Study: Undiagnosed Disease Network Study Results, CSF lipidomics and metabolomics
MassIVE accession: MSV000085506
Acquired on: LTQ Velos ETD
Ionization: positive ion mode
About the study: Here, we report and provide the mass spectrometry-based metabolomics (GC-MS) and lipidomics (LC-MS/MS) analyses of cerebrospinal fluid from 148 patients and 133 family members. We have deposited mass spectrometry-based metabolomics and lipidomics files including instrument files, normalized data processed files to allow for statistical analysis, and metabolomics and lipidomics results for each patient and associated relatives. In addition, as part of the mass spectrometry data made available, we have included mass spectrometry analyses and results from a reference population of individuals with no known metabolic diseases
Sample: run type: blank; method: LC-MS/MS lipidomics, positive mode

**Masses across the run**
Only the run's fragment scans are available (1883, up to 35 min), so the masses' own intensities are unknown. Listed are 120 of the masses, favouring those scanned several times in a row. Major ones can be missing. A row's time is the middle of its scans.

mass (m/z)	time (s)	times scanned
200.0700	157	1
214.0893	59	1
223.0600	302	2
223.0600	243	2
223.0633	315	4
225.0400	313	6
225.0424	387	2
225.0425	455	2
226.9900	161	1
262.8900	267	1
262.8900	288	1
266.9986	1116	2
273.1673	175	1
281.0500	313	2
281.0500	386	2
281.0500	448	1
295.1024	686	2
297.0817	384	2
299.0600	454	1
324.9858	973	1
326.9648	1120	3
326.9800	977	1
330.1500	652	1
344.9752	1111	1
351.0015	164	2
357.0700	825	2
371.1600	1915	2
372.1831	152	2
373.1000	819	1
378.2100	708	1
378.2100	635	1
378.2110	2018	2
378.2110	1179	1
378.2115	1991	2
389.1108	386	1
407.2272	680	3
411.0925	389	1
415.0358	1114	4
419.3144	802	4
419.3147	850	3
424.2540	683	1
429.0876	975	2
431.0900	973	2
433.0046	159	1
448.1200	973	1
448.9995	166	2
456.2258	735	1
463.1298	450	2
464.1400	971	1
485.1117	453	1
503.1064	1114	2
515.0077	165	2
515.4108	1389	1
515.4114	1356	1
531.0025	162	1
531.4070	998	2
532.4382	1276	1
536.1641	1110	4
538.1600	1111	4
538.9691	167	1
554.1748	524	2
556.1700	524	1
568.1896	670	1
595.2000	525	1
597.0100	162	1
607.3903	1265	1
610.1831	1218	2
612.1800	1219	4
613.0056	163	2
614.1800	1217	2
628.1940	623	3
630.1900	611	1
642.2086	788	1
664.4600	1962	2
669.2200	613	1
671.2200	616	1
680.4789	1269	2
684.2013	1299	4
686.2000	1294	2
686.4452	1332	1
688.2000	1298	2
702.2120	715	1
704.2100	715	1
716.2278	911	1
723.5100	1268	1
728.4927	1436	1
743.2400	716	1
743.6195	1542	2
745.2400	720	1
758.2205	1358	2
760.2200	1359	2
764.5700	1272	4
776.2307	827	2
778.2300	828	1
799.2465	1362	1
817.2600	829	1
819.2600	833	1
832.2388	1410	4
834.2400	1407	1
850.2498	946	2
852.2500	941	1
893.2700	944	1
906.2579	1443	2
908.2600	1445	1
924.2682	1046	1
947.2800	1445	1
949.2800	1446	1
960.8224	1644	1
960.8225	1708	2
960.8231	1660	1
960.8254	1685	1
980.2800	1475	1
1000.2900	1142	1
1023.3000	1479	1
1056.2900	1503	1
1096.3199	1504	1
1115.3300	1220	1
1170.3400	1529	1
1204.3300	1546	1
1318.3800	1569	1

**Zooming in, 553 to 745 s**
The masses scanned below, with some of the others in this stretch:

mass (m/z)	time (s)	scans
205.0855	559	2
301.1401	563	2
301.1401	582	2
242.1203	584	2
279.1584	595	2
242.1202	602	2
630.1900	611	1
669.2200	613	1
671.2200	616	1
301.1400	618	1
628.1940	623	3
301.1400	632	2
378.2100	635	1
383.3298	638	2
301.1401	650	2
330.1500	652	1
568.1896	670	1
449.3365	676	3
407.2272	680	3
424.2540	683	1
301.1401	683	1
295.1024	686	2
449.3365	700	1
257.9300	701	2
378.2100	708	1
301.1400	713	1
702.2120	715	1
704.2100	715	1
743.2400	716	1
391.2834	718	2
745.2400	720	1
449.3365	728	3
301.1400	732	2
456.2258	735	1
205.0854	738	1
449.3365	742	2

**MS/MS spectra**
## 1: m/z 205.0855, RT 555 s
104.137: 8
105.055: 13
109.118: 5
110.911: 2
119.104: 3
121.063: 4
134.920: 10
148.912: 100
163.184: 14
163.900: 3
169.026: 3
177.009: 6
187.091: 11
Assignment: Best ion formula, uncertain: C12H13O3+. This scan alone may not settle the call. Some main peaks are unassigned, so the spectrum may be mixed.

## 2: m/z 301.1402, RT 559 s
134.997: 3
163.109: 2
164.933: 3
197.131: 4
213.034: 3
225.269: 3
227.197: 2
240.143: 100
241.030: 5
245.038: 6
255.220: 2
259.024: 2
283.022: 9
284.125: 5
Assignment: The ion is C16H22NaO4+. This ion alone may not settle the call.

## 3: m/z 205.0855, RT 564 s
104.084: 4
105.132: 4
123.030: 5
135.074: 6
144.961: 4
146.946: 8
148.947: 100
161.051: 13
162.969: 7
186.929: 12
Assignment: Best ion formula, uncertain: C12H13O3+. This scan alone may not settle the call. Some main peaks are unassigned, so the spectrum may be mixed.

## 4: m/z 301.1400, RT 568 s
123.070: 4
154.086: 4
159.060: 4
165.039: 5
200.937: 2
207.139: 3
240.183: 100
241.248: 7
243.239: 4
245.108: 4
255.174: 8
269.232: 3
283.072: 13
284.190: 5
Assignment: The ion is C16H22NaO4+. This ion alone may not settle the call.

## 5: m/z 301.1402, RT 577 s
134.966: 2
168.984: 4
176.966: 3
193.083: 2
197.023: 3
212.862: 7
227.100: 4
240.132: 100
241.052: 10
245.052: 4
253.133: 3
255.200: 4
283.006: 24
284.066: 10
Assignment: The ion is C16H22NaO4+. This ion alone may not settle the call.

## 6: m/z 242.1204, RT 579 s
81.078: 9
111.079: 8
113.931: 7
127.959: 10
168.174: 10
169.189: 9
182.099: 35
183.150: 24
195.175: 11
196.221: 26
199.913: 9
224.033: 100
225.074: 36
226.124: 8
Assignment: Mass differences fit C2H4O2 to 182.099.

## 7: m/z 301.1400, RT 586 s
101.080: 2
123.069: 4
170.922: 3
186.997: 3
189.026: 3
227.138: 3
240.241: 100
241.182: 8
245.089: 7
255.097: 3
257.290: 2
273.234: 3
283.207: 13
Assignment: The ion is C16H22NaO4+. This ion alone may not settle the call.

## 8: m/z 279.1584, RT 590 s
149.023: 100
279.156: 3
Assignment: Ion C16H23O4+, likely [M+H]+ of C16H22O4; structure open. (p = 0.86). Likely class: Benzene and substituted derivatives.
Ranked candidates for C16H22O4 [M+H]+: Diisobutyl phthalate, CC(C)COC(=O)c1ccccc1C(=O)OCC(C)C, p=0.23; Dibutyl phthalate, CCCCOC(=O)c1ccccc1C(=O)OCCCC, p=0.06; Octyl hydrogen phthalate, CCCCCCCCOC(=O)c1ccccc1C(=O)O, p=0.05; not listed, p=0.66
Fragment ions: m/z 149.023 C8H5O3+ loss of C8H18O

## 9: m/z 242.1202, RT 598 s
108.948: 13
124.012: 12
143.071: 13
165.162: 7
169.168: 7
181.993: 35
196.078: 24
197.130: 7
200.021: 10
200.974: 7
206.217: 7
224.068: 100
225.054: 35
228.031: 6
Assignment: Mass differences fit C2H6O to 196.078.

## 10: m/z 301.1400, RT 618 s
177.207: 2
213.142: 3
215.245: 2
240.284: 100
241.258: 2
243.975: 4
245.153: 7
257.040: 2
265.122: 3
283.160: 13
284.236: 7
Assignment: The ion is C16H22NaO4+. This ion alone may not settle the call.

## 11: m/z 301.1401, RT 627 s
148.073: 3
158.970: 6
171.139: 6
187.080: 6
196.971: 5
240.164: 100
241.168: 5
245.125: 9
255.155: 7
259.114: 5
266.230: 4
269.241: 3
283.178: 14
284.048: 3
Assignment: The ion is C16H22NaO4+. This ion alone may not settle the call.

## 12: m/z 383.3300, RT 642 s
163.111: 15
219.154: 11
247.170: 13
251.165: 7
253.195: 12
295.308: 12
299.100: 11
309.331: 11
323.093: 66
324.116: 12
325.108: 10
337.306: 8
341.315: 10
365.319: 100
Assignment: Mass differences fit H2O to 365.319, C2H2O3 to 309.331.

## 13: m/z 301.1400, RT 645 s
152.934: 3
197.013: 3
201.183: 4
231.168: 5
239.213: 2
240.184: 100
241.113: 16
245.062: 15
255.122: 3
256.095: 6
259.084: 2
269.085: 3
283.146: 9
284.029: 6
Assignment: The ion is C16H22NaO4+. This ion alone may not settle the call.

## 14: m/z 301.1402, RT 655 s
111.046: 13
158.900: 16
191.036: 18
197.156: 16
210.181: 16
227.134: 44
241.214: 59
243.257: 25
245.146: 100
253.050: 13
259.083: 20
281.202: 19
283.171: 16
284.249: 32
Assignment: The ion is C16H22NaO4+. This ion alone may not settle the call.

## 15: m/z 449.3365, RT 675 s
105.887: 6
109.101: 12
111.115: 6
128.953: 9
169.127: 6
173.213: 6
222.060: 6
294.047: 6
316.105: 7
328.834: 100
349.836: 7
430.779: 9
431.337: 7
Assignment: Best ion formula, uncertain: C26H45N2O4+. This scan alone may not settle the call.

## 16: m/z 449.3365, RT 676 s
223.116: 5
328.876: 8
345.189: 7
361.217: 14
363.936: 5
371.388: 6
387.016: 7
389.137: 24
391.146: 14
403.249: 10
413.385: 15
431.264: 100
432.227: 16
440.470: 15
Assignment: Best ion formula, uncertain: C26H45N2O4+. This scan alone may not settle the call. Some main peaks are unassigned, so the spectrum may be mixed.

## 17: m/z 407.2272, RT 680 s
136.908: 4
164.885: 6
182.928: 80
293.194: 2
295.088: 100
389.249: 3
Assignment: The ion is C20H39O4S2+. This scan alone may not settle the call. Some main peaks are unassigned, so the spectrum may be mixed.

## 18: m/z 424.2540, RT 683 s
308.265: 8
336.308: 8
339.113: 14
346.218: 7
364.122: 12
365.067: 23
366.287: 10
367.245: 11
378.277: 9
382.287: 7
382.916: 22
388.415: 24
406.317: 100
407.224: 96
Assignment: Best ion formula, uncertain: C20H42NO4S2+. This ion alone may not settle the call. Some main peaks are unassigned, so the spectrum may be mixed.

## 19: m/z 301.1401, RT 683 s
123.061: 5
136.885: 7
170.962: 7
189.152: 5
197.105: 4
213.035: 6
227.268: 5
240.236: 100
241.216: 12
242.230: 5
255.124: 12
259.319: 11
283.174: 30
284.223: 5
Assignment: The ion is C16H22NaO4+. This ion alone may not settle the call.

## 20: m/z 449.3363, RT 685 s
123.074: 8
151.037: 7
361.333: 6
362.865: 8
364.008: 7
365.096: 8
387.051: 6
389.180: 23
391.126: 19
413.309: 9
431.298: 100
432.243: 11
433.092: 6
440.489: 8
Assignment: Best ion formula, uncertain: C26H45N2O4+. This scan alone may not settle the call. Some main peaks are unassigned, so the spectrum may be mixed.

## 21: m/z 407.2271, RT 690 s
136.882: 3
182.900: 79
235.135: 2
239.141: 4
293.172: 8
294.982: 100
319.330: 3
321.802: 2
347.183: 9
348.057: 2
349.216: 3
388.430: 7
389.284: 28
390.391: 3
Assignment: Best ion formula, uncertain: C20H39O4S2+. This scan alone may not settle the call. Some main peaks are unassigned, so the spectrum may be mixed.

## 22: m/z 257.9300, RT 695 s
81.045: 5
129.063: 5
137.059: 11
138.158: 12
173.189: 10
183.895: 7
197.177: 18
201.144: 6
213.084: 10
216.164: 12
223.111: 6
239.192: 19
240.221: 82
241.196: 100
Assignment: Unknown.

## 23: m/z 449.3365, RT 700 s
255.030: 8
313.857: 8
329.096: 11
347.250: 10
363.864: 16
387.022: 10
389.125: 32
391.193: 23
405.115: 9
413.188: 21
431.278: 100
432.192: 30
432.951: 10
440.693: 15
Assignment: Best ion formula, uncertain: C26H45N2O4+. This scan alone may not settle the call. Some main peaks are unassigned, so the spectrum may be mixed.

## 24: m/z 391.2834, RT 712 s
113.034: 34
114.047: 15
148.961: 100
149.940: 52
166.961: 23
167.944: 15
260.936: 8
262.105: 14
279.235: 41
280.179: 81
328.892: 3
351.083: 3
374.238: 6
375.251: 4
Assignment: Best ion formula, uncertain: C24H39O4+. This scan alone may not settle the call. Some main peaks are unassigned, so the spectrum may be mixed.

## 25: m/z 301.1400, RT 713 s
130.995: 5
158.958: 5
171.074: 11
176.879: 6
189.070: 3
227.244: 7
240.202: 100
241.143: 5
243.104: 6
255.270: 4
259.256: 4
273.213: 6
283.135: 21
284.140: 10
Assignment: Best ion formula, uncertain: C16H22NaO4+. This scan alone may not settle the call.

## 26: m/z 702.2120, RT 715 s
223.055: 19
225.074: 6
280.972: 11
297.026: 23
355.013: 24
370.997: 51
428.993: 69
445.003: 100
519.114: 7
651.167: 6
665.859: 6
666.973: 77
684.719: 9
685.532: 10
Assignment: Reads as siloxane background ion. This scan alone may not settle the call. (p = 0.93)

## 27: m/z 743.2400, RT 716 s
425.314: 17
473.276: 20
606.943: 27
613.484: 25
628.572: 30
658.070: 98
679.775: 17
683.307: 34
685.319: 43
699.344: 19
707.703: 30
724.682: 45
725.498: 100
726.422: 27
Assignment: Best ion formula, uncertain: C33H43O19+. Some main peaks are unassigned, so the spectrum may be mixed.

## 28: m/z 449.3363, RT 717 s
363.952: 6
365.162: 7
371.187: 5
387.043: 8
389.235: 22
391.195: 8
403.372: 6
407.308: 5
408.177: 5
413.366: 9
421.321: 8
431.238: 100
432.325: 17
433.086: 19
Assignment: Best ion formula, uncertain: C26H45N2O4+. This scan alone may not settle the call. Some main peaks are unassigned, so the spectrum may be mixed.

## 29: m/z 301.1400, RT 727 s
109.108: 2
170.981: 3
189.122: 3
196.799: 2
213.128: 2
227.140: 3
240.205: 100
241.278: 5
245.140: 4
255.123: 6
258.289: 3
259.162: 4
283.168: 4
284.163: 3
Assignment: Best ion formula, uncertain: C16H22NaO4+. This scan alone may not settle the call.

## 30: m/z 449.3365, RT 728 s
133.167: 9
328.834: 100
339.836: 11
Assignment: Best ion formula, uncertain: C26H45N2O4+. This scan alone may not settle the call.

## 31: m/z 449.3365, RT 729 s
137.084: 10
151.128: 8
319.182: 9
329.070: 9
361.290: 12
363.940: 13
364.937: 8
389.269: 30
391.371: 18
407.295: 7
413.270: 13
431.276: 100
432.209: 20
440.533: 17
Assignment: Best ion formula, uncertain: C26H45N2O4+. This scan alone may not settle the call. Some main peaks are unassigned, so the spectrum may be mixed.

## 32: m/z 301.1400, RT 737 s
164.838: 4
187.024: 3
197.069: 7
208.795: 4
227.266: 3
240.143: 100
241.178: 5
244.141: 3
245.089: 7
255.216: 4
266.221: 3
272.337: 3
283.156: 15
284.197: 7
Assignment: Best ion formula, uncertain: C16H22NaO4+. This scan alone may not settle the call.

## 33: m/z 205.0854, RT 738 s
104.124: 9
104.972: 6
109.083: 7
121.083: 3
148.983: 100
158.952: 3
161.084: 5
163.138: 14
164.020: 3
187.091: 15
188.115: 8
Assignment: Best ion formula, uncertain: C12H13O3+. This scan alone may not settle the call. Some main peaks are unassigned, so the spectrum may be mixed.

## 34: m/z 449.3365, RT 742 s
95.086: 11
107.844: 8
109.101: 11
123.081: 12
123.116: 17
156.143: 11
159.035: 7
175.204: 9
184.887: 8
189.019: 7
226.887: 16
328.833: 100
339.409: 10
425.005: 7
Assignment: Best ion formula, uncertain: C26H45N2O4+. This scan alone may not settle the call.

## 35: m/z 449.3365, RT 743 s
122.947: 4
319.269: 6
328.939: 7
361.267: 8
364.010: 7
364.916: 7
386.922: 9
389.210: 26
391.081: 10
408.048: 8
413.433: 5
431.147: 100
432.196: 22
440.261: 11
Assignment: Best ion formula, uncertain: C26H45N2O4+. This scan alone may not settle the call. Some main peaks are unassigned, so the spectrum may be mixed.

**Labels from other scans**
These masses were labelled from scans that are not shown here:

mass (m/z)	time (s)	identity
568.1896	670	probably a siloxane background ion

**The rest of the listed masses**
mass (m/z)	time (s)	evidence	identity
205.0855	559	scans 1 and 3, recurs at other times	tentatively C12H13O3+ (the spectrum may be mixed) (perhaps background, or a peak's tail)
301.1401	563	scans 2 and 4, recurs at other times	probably C16H22NaO4+ (perhaps background, or a peak's tail)
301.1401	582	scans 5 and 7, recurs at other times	probably C16H22NaO4+ (perhaps background, or a peak's tail)
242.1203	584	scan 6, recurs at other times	not assigned (perhaps background, or a peak's tail)
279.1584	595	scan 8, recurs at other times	probably C16H22O4 [M+H]+ (perhaps background, or a peak's tail)
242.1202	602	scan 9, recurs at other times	not assigned (perhaps background, or a peak's tail)
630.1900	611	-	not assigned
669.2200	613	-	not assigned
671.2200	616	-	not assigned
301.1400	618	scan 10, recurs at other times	probably C16H22NaO4+ (perhaps background, or a peak's tail)
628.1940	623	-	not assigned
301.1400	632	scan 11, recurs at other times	probably C16H22NaO4+ (perhaps background, or a peak's tail)
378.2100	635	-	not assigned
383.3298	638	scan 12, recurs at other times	not assigned (perhaps background, or a peak's tail)
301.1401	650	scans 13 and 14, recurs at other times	probably C16H22NaO4+ (perhaps background, or a peak's tail)
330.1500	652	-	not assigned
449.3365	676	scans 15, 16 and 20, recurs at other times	tentatively C26H45N2O4+ (perhaps background, or a peak's tail)
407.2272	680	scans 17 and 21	probably C20H39O4S2+ (the spectrum may be mixed)
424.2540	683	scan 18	tentatively C20H42NO4S2+ (the spectrum may be mixed)
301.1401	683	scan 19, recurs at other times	probably C16H22NaO4+ (perhaps background, or a peak's tail)
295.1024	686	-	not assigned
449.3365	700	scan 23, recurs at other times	tentatively C26H45N2O4+ (the spectrum may be mixed) (perhaps background, or a peak's tail)
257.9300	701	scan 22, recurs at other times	not assigned (perhaps background, or a peak's tail)
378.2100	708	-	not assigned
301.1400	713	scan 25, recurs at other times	tentatively C16H22NaO4+ (perhaps background, or a peak's tail)
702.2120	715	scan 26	probably a siloxane background ion
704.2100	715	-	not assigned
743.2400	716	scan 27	tentatively C33H43O19+ (the spectrum may be mixed)
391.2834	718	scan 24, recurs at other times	tentatively C24H39O4+ (the spectrum may be mixed) (perhaps background, or a peak's tail)
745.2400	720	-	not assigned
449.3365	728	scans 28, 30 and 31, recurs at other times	tentatively C26H45N2O4+ (the spectrum may be mixed) (perhaps background, or a peak's tail)
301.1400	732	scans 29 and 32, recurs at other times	tentatively C16H22NaO4+ (perhaps background, or a peak's tail)
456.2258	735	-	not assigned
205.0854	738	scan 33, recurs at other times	tentatively C12H13O3+ (the spectrum may be mixed) (perhaps background, or a peak's tail)
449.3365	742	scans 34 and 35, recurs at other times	tentatively C26H45N2O4+ (perhaps background, or a peak's tail)